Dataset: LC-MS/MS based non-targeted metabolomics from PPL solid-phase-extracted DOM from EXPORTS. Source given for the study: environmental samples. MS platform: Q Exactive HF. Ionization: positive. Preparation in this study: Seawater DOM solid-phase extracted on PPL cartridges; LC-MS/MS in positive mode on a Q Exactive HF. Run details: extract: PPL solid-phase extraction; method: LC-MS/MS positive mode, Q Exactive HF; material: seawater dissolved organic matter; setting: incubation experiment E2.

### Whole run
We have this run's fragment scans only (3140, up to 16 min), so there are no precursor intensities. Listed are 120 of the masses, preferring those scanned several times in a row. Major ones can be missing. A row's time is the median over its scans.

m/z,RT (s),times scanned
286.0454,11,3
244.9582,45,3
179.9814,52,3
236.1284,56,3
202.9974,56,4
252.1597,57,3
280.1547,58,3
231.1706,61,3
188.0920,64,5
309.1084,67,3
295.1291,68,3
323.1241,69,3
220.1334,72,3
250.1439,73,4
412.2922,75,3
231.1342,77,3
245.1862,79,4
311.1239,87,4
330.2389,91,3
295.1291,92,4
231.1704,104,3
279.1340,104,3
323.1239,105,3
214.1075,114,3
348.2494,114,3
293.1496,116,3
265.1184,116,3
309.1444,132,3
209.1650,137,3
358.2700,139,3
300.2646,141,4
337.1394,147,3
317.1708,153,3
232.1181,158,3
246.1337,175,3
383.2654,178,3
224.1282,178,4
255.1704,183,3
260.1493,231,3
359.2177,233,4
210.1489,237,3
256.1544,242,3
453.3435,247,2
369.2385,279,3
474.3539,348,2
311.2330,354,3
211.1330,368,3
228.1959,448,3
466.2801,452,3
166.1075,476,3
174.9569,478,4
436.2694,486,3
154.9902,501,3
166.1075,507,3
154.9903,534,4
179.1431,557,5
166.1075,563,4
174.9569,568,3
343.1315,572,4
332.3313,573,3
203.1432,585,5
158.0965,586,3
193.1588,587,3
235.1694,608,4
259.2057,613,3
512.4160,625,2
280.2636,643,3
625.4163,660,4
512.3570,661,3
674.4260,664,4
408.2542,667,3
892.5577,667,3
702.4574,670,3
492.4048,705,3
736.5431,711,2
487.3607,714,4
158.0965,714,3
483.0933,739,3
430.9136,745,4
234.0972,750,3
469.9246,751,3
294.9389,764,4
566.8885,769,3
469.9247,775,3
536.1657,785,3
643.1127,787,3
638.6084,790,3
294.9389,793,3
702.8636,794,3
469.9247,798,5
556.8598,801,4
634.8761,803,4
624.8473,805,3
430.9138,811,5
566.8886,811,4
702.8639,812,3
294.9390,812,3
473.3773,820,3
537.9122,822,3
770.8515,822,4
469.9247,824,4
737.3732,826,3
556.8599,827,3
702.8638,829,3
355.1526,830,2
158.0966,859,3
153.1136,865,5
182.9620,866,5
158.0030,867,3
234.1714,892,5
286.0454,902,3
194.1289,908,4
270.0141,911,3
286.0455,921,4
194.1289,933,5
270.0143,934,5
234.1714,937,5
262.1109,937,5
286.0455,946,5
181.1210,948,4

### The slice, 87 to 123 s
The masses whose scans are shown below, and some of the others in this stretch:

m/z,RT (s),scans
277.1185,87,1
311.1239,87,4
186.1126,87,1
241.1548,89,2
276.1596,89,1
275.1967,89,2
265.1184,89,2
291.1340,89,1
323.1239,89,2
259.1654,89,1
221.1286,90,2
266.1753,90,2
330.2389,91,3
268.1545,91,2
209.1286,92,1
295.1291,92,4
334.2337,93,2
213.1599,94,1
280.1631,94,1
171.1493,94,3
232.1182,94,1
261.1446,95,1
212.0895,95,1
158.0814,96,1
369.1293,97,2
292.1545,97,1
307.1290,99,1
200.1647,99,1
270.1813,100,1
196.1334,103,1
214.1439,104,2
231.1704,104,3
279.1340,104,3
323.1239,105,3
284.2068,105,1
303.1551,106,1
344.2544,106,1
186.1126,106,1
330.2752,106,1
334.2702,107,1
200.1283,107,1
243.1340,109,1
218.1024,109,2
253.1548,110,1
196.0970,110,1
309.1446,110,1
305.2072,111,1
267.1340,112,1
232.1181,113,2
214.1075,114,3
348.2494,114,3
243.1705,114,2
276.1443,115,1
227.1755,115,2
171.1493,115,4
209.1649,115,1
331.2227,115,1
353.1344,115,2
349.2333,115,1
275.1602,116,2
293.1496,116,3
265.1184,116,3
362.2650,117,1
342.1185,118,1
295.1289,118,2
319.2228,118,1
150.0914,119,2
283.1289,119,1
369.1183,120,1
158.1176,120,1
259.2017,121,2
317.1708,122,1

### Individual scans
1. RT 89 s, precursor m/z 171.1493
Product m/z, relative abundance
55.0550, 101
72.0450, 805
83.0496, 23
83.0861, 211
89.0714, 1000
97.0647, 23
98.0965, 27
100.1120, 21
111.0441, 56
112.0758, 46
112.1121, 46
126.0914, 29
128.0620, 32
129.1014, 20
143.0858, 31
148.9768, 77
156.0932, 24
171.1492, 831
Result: Likely formula C9H18N2O ([M+H]+, ion C9H19N2O+).
Peak formulas, by exact mass:
55.0550: C4H7+
72.0450: C3H6NO+ (C6H13N lost)
83.0861: C6H11+ (C3H8N2O lost)
89.0714: C3H9N2O+ (C6H10 lost)
112.0758: C6H10NO+ (C3H9N lost)
112.1121: C7H14N+ (C2H5NO lost)
171.1492: C9H19N2O+ (precursor)
Chance of each structure for C9H18N2O [M+H]+:
3-Cyclohexyl-1,1-dimethylurea, CN(C)C(=O)NC1CCCCC1: 14%
none of these: 86%

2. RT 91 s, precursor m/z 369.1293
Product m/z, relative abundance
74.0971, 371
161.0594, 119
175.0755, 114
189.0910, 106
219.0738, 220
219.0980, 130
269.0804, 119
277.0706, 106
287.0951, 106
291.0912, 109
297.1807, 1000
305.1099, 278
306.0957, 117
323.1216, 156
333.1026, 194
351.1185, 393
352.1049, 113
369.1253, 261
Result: Ion formula probably C16H21N2O8+. This ion alone may not settle the call.

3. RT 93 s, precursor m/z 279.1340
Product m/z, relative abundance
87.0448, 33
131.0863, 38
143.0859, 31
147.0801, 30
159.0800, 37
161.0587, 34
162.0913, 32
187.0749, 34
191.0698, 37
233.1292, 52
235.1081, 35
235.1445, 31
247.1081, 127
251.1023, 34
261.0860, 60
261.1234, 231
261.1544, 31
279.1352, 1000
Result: Ion formula probably C14H19N2O4+.
Peak formulas, by exact mass:
87.0448: C4H7O2+
131.0863: C10H11+
143.0859: C11H11+
147.0801: C10H11O+
159.0800: C11H11O+
162.0913: C10H12NO+
233.1292: C13H17N2O2+ (CH2O2 lost)
235.1081: C12H15N2O3+ (C2H4O lost)
235.1445: C13H19N2O2+ (CO2 lost)
247.1081: C13H15N2O3+ (CH4O lost)
261.1234: C14H17N2O3+ (H2O lost)
279.1352: C14H19N2O4+ (precursor)

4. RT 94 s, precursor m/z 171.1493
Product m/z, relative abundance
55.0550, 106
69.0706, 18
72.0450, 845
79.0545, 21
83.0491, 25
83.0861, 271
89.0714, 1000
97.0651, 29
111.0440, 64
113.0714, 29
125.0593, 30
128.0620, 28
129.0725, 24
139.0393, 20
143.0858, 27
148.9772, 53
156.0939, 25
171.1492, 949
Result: Likely formula C9H18N2O ([M+H]+, ion C9H19N2O+).
Peak formulas, by exact mass:
55.0550: C4H7+
72.0450: C3H6NO+ (C6H13N lost)
83.0861: C6H11+ (C3H8N2O lost)
89.0714: C3H9N2O+ (C6H10 lost)
171.1492: C9H19N2O+ (precursor)
Chance of each structure for C9H18N2O [M+H]+:
3-Cyclohexyl-1,1-dimethylurea, CN(C)C(=O)NC1CCCCC1: 14%
none of these: 86%

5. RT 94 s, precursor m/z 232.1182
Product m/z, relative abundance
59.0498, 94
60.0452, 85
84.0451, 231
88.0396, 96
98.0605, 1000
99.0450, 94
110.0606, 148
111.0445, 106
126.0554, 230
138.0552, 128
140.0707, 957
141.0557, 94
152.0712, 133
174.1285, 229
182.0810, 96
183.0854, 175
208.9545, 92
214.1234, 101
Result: Ion formula C10H18NO5+; adduct and structure open.
Peak formulas, by exact mass:
59.0498: C3H7O+
60.0452: C2H6NO+
84.0451: C4H6NO+
88.0396: C3H6NO2+
98.0605: C5H8NO+
99.0450: C5H7O2+
110.0606: C6H8NO+
111.0445: C6H7O2+
126.0554: C6H8NO2+
138.0552: C7H8NO2+
140.0707: C7H10NO2+ (C3H8O3 lost)
141.0557: C7H9O3+ (C3H9NO2 lost)
152.0712: C8H10NO2+
182.0810: C9H12NO3+

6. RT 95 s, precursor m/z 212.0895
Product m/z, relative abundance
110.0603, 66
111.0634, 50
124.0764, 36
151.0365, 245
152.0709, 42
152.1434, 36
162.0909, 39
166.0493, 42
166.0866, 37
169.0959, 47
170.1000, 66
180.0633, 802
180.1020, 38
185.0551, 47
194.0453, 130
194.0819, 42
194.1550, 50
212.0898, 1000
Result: Likely formula C8H15NO4 ([M+Na]+, ion C8H15NNaO4+). Class: Carboxylic acids and derivatives. This ion alone may not settle the call.
Peak formulas, by exact mass:
110.0603: C6H8NO+
124.0764: C7H10NO+
151.0365: C6H8NaO3+ (C2H7NO lost)
152.0709: C8H10NO2+
180.0633: C7H11NNaO3+ (CH4O lost)
212.0898: C8H15NNaO4+ (precursor)

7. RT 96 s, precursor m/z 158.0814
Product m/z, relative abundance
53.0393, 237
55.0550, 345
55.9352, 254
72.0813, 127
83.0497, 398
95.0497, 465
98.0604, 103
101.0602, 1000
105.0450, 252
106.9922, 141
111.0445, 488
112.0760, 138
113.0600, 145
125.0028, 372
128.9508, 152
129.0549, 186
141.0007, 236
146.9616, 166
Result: Ion formula C7H12NO3+; adduct and structure open.
Peak formulas, by exact mass:
53.0393: C4H5+
55.0550: C4H7+
72.0813: C4H10N+ (C3H2O3 lost)
83.0497: C5H7O+ (C2H5NO2 lost)
95.0497: C6H7O+ (CH5NO2 lost)
98.0604: C5H8NO+ (C2H4O2 lost)
101.0602: C5H9O2+ (C2H3NO lost)
111.0445: C6H7O2+ (CH5NO lost)
112.0760: C6H10NO+ (CH2O2 lost)
113.0600: C6H9O2+ (CH3NO lost)
129.0549: C6H9O3+ (CH3N lost)

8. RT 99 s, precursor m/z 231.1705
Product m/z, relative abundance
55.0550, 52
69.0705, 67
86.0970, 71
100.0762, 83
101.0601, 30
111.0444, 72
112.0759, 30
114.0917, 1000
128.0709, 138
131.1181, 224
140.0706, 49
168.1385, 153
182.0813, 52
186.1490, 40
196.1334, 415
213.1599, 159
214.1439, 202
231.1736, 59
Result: Ion formula C11H23N2O3+; adduct and structure open.
Peak formulas, by exact mass:
55.0550: C4H7+
69.0705: C5H9+
86.0970: C5H12N+
100.0762: C5H10NO+
111.0444: C6H7O2+
114.0917: C6H12NO+
128.0709: C6H10NO2+
131.1181: C6H15N2O+
168.1385: C10H18NO+ (CH5NO2 lost)
186.1490: C10H20NO2+ (CH3NO lost)
196.1334: C11H18NO2+ (H2O + NH3 lost)
213.1599: C11H21N2O2+ (H2O lost)
214.1439: C11H20NO3+ (NH3 lost)
231.1736: C11H23N2O3+ (precursor)

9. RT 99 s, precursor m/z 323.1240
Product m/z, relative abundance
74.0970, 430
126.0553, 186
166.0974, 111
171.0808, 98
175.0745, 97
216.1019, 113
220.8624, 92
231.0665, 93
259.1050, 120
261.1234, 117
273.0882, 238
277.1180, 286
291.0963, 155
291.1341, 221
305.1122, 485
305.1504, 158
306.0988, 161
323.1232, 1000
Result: Ion formula probably C15H19N2O6+.
Peak formulas, by exact mass:
74.0970: C4H12N+
126.0553: C6H8NO2+
171.0808: C12H11O+
216.1019: C13H14NO2+
231.0665: C13H11O4+ (C2H8N2O2 lost)
259.1050: C11H17NO6+•
261.1234: C14H17N2O3+ (CH2O3 lost)
273.0882: C14H13N2O4+
306.0988: C15H16NO6+ (NH3 lost)
323.1232: C15H19N2O6+ (precursor)

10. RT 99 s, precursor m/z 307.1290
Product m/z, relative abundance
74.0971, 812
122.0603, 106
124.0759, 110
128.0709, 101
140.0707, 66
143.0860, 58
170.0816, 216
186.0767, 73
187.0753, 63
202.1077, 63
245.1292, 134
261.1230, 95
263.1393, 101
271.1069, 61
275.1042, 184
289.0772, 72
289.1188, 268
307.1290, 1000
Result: Ion formula probably C15H19N2O5+.
Peak formulas, by exact mass:
74.0971: C4H12N+
122.0603: C7H8NO+
124.0759: C7H10NO+
128.0709: C6H10NO2+
140.0707: C7H10NO2+
143.0860: C11H11+
170.0816: C8H12NO3+
186.0767: C8H12NO4+
187.0753: C12H11O2+
202.1077: C9H16NO4+
245.1292: C14H17N2O2+ (CH2O3 lost)
263.1393: C14H19N2O3+ (CO2 lost)
275.1042: C14H15N2O4+ (CH4O lost)
289.1188: C15H17N2O4+ (H2O lost)
307.1290: C15H19N2O5+ (precursor)

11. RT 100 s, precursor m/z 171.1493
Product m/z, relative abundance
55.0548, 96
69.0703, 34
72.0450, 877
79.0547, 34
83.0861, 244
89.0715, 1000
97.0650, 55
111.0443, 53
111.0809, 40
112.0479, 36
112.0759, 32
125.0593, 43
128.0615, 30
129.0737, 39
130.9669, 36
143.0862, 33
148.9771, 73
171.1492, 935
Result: Likely formula C9H18N2O ([M+H]+, ion C9H19N2O+).
Peak formulas, by exact mass:
55.0548: C4H7+
72.0450: C3H6NO+ (C6H13N lost)
83.0861: C6H11+ (C3H8N2O lost)
89.0715: C3H9N2O+ (C6H10 lost)
97.0650: C6H9O+ (C3H10N2 lost)
171.1492: C9H19N2O+ (precursor)
Chance of each structure for C9H18N2O [M+H]+:
3-Cyclohexyl-1,1-dimethylurea, CN(C)C(=O)NC1CCCCC1: 24%
none of these: 76%

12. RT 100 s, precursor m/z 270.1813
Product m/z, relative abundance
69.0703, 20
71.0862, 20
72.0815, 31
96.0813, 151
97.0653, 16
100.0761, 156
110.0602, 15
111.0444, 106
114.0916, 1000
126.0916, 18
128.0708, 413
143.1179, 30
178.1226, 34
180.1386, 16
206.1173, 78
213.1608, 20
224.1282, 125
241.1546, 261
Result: Ion formula C13H24N3O3+; adduct and structure open. This ion alone may not settle the call.
Peak formulas, by exact mass:
96.0813: C6H10N+
100.0761: C5H10NO+
111.0444: C6H7O2+
114.0916: C6H12NO+
128.0708: C6H10NO2+
206.1173: C12H16NO2+
224.1282: C12H18NO3+ (CH6N2 lost)
241.1546: C12H21N2O3+ (CH3N lost)

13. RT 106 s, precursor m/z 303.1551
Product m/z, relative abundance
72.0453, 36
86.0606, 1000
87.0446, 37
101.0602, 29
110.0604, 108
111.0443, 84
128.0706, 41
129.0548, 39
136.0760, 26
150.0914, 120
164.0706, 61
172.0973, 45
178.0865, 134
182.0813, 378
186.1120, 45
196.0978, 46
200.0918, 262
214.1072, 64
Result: Likely formula C13H22N2O6 ([M+H]+, ion C13H23N2O6+).
Peak formulas, by exact mass:
86.0606: C4H8NO+
110.0604: C6H8NO+
111.0443: C6H7O2+
128.0706: C6H10NO2+
150.0914: C9H12NO+
164.0706: C9H10NO2+
172.0973: C8H14NO3+
178.0865: C10H12NO2+
182.0813: C9H12NO3+
196.0978: C10H14NO3+
200.0918: C9H14NO4+
214.1072: C10H16NO4+ (C3H7NO2 lost)
Chance of each structure for C13H22N2O6 [M+H]+:
CC(NC(=O)CCCCC(=O)NCCCC(=O)O)C(=O)O (in silico): 16%
none of these: 84%

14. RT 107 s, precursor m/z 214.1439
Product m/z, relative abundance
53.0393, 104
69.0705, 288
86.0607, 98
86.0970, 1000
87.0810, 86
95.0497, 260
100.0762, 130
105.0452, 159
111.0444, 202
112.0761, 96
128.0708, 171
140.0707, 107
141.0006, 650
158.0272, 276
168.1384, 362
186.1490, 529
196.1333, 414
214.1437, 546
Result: Ion formula C11H20NO3+; adduct and structure open.
Peak formulas, by exact mass:
53.0393: C4H5+
69.0705: C5H9+
86.0607: C4H8NO+
86.0970: C5H12N+
87.0810: C5H11O+
95.0497: C6H7O+
100.0762: C5H10NO+
111.0444: C6H7O2+
112.0761: C6H10NO+
128.0708: C6H10NO2+ (C5H10O lost)
140.0707: C7H10NO2+ (C4H10O lost)
168.1384: C10H18NO+ (CH2O2 lost)
186.1490: C10H20NO2+ (CO lost)
196.1333: C11H18NO2+ (H2O lost)
214.1437: C11H20NO3+ (precursor)

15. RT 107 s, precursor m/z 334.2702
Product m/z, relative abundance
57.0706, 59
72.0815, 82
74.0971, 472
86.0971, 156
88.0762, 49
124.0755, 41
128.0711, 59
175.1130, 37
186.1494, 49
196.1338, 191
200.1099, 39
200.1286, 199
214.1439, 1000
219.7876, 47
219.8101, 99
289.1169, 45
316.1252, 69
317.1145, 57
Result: By mass alone: 128.0711 C6H10NO2+, 86.0971 C5H12N+, 74.0971 C4H12N+. Formula: undetermined. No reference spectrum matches.

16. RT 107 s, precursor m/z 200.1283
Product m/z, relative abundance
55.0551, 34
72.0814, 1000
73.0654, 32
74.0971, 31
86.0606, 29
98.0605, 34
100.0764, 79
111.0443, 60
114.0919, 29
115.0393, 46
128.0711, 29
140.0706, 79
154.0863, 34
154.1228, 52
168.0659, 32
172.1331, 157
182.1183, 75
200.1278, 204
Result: Ion formula C10H18NO3+; adduct and structure open. May be an in-source fragment.
Peak formulas, by exact mass:
72.0814: C4H10N+
100.0764: C5H10NO+
111.0443: C6H7O2+ (C4H11NO lost)
115.0393: C5H7O3+ (C5H11N lost)
140.0706: C7H10NO2+ (C3H8O lost)
154.1228: C9H16NO+ (CH2O2 lost)
172.1331: C9H18NO2+ (CO lost)
182.1183: C10H16NO2+ (H2O lost)
200.1278: C10H18NO3+ (precursor)

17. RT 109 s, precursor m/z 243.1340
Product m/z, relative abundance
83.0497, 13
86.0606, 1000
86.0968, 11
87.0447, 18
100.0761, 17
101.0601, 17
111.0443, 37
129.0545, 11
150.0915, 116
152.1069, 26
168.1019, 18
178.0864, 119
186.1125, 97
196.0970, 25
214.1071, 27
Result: Ion formula C11H19N2O4+; adduct and structure open. Class: Carboxylic acids and derivatives.
Peak formulas, by exact mass:
86.0606: C4H8NO+
150.0915: C9H12NO+ (C2H7NO3 lost)
178.0864: C10H12NO2+
186.1125: C9H16NO3+ (C2H3NO lost)

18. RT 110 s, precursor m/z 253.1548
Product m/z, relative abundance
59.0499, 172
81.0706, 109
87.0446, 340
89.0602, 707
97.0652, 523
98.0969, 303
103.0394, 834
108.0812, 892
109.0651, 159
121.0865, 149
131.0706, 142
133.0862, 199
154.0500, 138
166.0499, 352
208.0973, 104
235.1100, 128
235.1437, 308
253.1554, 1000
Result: Ion formula probably C13H21N2O3+.
Peak formulas, by exact mass:
59.0499: C3H7O+
81.0706: C6H9+
87.0446: C4H7O2+
97.0652: C6H9O+
98.0969: C6H12N+
103.0394: C4H7O3+
108.0812: C7H10N+
109.0651: C7H9O+
121.0865: C5H13O3+
131.0706: C6H11O3+
154.0500: C7H8NO3+ (C6H13N lost)
166.0499: C8H8NO3+ (C5H13N lost)
208.0973: C11H14NO3+ (C2H7N lost)
253.1554: C13H21N2O3+ (precursor)

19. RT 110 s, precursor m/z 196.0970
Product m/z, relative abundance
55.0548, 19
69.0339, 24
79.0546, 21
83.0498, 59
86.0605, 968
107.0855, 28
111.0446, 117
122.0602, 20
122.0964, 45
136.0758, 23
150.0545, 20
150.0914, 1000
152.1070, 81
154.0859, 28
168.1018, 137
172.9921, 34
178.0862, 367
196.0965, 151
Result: Ion formula C10H14NO3+; adduct and structure open.
Peak formulas, by exact mass:
83.0498: C5H7O+
86.0605: C4H8NO+
111.0446: C6H7O2+ (C4H7NO lost)
122.0964: C8H12N+ (C2H2O3 lost)
150.0914: C9H12NO+ (CH2O2 lost)
152.1070: C9H14NO+ (CO2 lost)
168.1018: C9H14NO2+ (CO lost)
178.0862: C10H12NO2+ (H2O lost)
196.0965: C10H14NO3+ (precursor)

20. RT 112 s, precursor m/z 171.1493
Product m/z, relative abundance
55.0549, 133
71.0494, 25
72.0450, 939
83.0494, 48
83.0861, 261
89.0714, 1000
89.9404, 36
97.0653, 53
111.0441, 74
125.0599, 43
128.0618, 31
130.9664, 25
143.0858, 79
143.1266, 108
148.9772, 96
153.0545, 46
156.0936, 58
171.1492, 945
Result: Likely formula C9H18N2O ([M+H]+, ion C9H19N2O+).
Peak formulas, by exact mass:
55.0549: C4H7+
72.0450: C3H6NO+ (C6H13N lost)
83.0494: C5H7O+ (C4H12N2 lost)
83.0861: C6H11+ (C3H8N2O lost)
89.0714: C3H9N2O+ (C6H10 lost)
97.0653: C6H9O+ (C3H10N2 lost)
171.1492: C9H19N2O+ (precursor)
Chance of each structure for C9H18N2O [M+H]+:
3-Cyclohexyl-1,1-dimethylurea, CN(C)C(=O)NC1CCCCC1: 43%
none of these: 57%

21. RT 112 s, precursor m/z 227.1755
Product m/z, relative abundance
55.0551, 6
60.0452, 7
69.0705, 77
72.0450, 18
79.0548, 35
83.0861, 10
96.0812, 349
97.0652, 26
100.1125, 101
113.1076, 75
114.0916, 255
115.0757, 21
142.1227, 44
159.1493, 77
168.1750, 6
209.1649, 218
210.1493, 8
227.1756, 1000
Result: Ion formula C12H23N2O2+; adduct and structure open.
Peak formulas, by exact mass:
69.0705: C5H9+
72.0450: C3H6NO+
79.0548: C6H7+
96.0812: C6H10N+
97.0652: C6H9O+
100.1125: C6H14N+
113.1076: C6H13N2+
114.0916: C6H12NO+
115.0757: C6H11O2+
142.1227: C8H16NO+ (C4H7NO lost)
159.1493: C8H19N2O+ (C4H4O lost)
209.1649: C12H21N2O+ (H2O lost)
227.1756: C12H23N2O2+ (precursor)

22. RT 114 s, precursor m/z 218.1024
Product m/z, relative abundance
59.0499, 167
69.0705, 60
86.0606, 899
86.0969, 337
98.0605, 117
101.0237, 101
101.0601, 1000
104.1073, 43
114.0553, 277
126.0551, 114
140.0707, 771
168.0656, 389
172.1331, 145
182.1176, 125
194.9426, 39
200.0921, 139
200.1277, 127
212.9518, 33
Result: Likely formula C9H15NO5 ([M+H]+, ion C9H16NO5+). Class: Carboxylic acids and derivatives.
Peak formulas, by exact mass:
59.0499: C3H7O+
69.0705: C5H9+
86.0606: C4H8NO+
86.0969: C5H12N+
98.0605: C5H8NO+
101.0237: C4H5O3+
101.0601: C5H9O2+
104.1073: C5H14NO+
114.0553: C5H8NO2+
126.0551: C6H8NO2+ (C3H8O3 lost)
140.0707: C7H10NO2+ (C2H6O3 lost)
168.0656: C8H10NO3+
200.0921: C9H14NO4+ (H2O lost)
Chance of each structure for C9H15NO5 [M+H]+:
4-[(4-methoxy-4-oxobutyl)amino]-4-oxobutanoic acid, COC(=O)CCCNC(=O)CCC(=O)O: 14%
none of these: 86%

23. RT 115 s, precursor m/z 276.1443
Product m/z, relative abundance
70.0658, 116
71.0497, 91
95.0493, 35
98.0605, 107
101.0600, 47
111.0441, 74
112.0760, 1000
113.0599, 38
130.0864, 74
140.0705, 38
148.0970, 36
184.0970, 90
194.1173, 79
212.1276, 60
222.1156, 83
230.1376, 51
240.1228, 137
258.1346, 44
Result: Likely formula C12H21NO6 ([M+H]+, ion C12H22NO6+).
Peak formulas, by exact mass:
70.0658: C4H8N+
71.0497: C4H7O+
98.0605: C5H8NO+
101.0600: C5H9O2+
111.0441: C6H7O2+
112.0760: C6H10NO+
130.0864: C6H12NO2+
184.0970: C9H14NO3+ (C3H8O3 lost)
194.1173: C11H16NO2+
258.1346: C12H20NO5+ (H2O lost)

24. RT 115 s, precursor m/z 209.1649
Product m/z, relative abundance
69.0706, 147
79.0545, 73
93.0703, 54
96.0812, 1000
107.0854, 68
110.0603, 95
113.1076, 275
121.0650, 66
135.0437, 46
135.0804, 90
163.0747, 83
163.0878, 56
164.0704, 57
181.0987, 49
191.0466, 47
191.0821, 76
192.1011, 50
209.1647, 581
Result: Ion formula C12H21N2O+; adduct and structure open. May be an in-source fragment.
Peak formulas, by exact mass:
69.0706: C5H9+
79.0545: C6H7+
93.0703: C7H9+
96.0812: C6H10N+
107.0854: C8H11+
110.0603: C6H8NO+ (C6H13N lost)
113.1076: C6H13N2+ (C6H8O lost)
121.0650: C8H9O+ (C4H12N2 lost)
135.0804: C9H11O+ (C3H10N2 lost)
209.1647: C12H21N2O+ (precursor)

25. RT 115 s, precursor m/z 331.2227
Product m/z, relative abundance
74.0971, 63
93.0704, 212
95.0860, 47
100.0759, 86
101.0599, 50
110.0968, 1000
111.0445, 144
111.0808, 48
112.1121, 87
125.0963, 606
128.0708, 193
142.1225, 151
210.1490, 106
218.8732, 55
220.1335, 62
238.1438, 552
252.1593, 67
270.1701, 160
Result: By mass alone: 128.0708 C6H10NO2+, 125.0963 C8H13O+, 112.1121 C7H14N+, 111.0445 C6H7O2+, 110.0968 C7H12N+, 100.0759 C5H10NO+, 93.0704 C7H9+, 74.0971 C4H12N+. Formula: undetermined. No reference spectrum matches.

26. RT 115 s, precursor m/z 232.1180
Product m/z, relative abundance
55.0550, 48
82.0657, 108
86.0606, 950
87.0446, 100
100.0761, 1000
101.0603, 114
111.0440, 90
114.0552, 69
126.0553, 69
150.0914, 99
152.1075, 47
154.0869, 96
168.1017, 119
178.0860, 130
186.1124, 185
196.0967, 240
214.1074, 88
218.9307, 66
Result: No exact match. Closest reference: 3-hydroxybutyroyl 5-aminovaleric acid, CC(O)CC(=O)NCCCCC(=O)O ([M+H]+ 204.1230), shifted by +27.9949 (+CO). Likely C10H17NO5, observed as [M+H]+. Treat the relationship as a lead only.
Peak formulas, by exact mass:
55.0550: C4H7+
82.0657: C5H8N+
86.0606: C4H8NO+
87.0446: C4H7O2+
100.0761: C5H10NO+
101.0603: C5H9O2+
111.0440: C6H7O2+
114.0552: C5H8NO2+
154.0869: C8H12NO2+ (C2H6O3 lost)
168.1017: C9H14NO2+ (CH2O2 + H2O lost)
186.1124: C9H16NO3+ (CH2O2 lost)
196.0967: C10H14NO3+ (2 H2O lost)
214.1074: C10H16NO4+ (H2O lost)

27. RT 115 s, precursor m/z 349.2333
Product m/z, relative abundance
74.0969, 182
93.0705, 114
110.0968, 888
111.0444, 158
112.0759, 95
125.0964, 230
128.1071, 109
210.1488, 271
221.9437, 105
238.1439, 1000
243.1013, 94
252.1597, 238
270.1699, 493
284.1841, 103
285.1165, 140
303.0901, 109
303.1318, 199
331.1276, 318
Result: By mass alone: 128.1071 C7H14NO+, 125.0964 C8H13O+, 112.0759 C6H10NO+, 111.0444 C6H7O2+, 110.0968 C7H12N+, 93.0705 C7H9+, 74.0969 C4H12N+. Formula: undetermined. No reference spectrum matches.

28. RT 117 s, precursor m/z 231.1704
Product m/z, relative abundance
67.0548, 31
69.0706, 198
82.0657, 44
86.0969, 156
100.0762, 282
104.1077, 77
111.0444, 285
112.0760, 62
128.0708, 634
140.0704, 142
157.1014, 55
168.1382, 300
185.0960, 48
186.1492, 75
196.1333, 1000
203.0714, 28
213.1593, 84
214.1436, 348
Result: Likely formula C11H22N2O3 ([M+H]+, ion C11H23N2O3+). Class: Fatty Acyls.
Peak formulas, by exact mass:
69.0706: C5H9+
82.0657: C5H8N+
86.0969: C5H12N+
100.0762: C5H10NO+
104.1077: C5H14NO+
111.0444: C6H7O2+
112.0760: C6H10NO+
128.0708: C6H10NO2+
168.1382: C10H18NO+ (CH5NO2 lost)
186.1492: C10H20NO2+ (CH3NO lost)
196.1333: C11H18NO2+ (H2O + NH3 lost)
214.1436: C11H20NO3+ (NH3 lost)

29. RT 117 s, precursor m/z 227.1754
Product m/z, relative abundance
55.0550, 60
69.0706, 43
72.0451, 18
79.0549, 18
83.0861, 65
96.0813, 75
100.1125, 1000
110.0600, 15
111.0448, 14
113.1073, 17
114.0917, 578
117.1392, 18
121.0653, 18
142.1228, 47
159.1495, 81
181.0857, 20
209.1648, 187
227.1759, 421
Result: Ion formula C12H23N2O2+; adduct and structure open.
Peak formulas, by exact mass:
55.0550: C4H7+
69.0706: C5H9+
83.0861: C6H11+
96.0813: C6H10N+
100.1125: C6H14N+
114.0917: C6H12NO+
142.1228: C8H16NO+ (C4H7NO lost)
159.1495: C8H19N2O+ (C4H4O lost)
209.1648: C12H21N2O+ (H2O lost)
227.1759: C12H23N2O2+ (precursor)

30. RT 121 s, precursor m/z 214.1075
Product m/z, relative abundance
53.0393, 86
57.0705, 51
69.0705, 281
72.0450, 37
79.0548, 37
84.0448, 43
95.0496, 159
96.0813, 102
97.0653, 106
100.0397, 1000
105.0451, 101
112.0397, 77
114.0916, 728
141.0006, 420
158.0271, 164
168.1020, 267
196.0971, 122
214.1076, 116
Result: Ion formula C10H16NO4+; adduct and structure open.
Peak formulas, by exact mass:
53.0393: C4H5+
57.0705: C4H9+
69.0705: C5H9+
84.0448: C4H6NO+
95.0496: C6H7O+
96.0813: C6H10N+
97.0653: C6H9O+
100.0397: C4H6NO2+
112.0397: C5H6NO2+
114.0916: C6H12NO+
168.1020: C9H14NO2+ (CH2O2 lost)
196.0971: C10H14NO3+ (H2O lost)
214.1076: C10H16NO4+ (precursor)

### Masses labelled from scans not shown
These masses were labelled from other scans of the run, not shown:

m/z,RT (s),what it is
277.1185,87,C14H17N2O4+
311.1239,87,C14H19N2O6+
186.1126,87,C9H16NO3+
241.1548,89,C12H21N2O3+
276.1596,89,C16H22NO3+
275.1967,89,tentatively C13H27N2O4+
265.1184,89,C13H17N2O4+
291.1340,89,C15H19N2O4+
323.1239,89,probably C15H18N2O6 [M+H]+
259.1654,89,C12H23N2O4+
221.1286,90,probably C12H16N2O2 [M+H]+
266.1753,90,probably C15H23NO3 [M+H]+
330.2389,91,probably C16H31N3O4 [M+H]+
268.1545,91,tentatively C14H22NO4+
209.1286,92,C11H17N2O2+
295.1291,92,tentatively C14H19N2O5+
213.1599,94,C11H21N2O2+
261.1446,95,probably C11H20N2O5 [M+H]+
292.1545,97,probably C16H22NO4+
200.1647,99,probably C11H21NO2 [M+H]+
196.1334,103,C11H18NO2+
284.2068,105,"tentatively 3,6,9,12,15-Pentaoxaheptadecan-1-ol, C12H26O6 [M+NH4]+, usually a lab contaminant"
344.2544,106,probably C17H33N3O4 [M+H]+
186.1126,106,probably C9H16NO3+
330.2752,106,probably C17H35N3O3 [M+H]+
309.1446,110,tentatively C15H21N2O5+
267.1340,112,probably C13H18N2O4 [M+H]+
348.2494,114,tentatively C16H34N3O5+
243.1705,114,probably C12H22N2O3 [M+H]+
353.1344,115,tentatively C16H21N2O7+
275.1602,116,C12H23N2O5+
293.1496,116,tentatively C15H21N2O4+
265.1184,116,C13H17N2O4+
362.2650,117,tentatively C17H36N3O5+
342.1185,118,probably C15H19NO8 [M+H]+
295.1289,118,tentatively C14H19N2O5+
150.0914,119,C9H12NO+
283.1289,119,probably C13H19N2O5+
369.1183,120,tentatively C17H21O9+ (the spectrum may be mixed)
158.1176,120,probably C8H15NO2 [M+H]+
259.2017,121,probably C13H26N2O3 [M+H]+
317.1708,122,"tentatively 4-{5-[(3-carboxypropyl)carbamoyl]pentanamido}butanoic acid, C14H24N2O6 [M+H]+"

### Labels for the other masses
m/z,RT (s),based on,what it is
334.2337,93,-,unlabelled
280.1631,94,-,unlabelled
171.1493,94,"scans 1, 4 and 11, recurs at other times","probably C9H18N2O [M+H]+ (perhaps background, or a peak's tail)"
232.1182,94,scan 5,C10H18NO5+
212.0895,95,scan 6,probably C8H15NO4 [M+Na]+
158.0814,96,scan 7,C7H12NO3+
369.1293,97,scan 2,tentatively C16H21N2O8+
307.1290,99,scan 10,tentatively C15H19N2O5+
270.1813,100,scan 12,probably C13H24N3O3+
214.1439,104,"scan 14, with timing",probably [M+H-NH3]+ of the molecule that gives 231.1704 (C11H22N2O3)
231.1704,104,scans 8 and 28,probably C11H22N2O3 [M+H]+
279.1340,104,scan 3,tentatively C14H19N2O4+
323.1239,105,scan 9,tentatively C15H19N2O6+
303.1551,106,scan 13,probably C13H22N2O6 [M+H]+
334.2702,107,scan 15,unlabelled
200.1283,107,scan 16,C10H18NO3+
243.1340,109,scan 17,C11H19N2O4+
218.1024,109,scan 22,probably C9H15NO5 [M+H]+
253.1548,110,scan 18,tentatively C13H21N2O3+
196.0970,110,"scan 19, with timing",probably [M+H-2H2O]+ of the molecule that gives 232.1181 (C10H17NO5)
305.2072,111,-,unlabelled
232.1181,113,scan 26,probably C10H17NO5 [M+H]+
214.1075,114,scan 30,C10H16NO4+
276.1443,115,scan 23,probably C12H21NO6 [M+H]+
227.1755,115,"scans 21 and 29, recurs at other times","C12H23N2O2+ (perhaps background, or a peak's tail)"
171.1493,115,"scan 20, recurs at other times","probably C9H18N2O [M+H]+ (perhaps background, or a peak's tail)"
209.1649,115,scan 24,C12H21N2O+
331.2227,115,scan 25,unlabelled
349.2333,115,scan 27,unlabelled
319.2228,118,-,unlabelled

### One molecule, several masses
- At 104 s, 2 masses probably come from one molecule, C11H22N2O3: 231.1704 [M+H]+ and 214.1439 [M+H-NH3]+.
- At 113 s, 2 masses probably come from one molecule, C10H17NO5: 232.1181 [M+H]+ and 196.0970 [M+H-2H2O]+.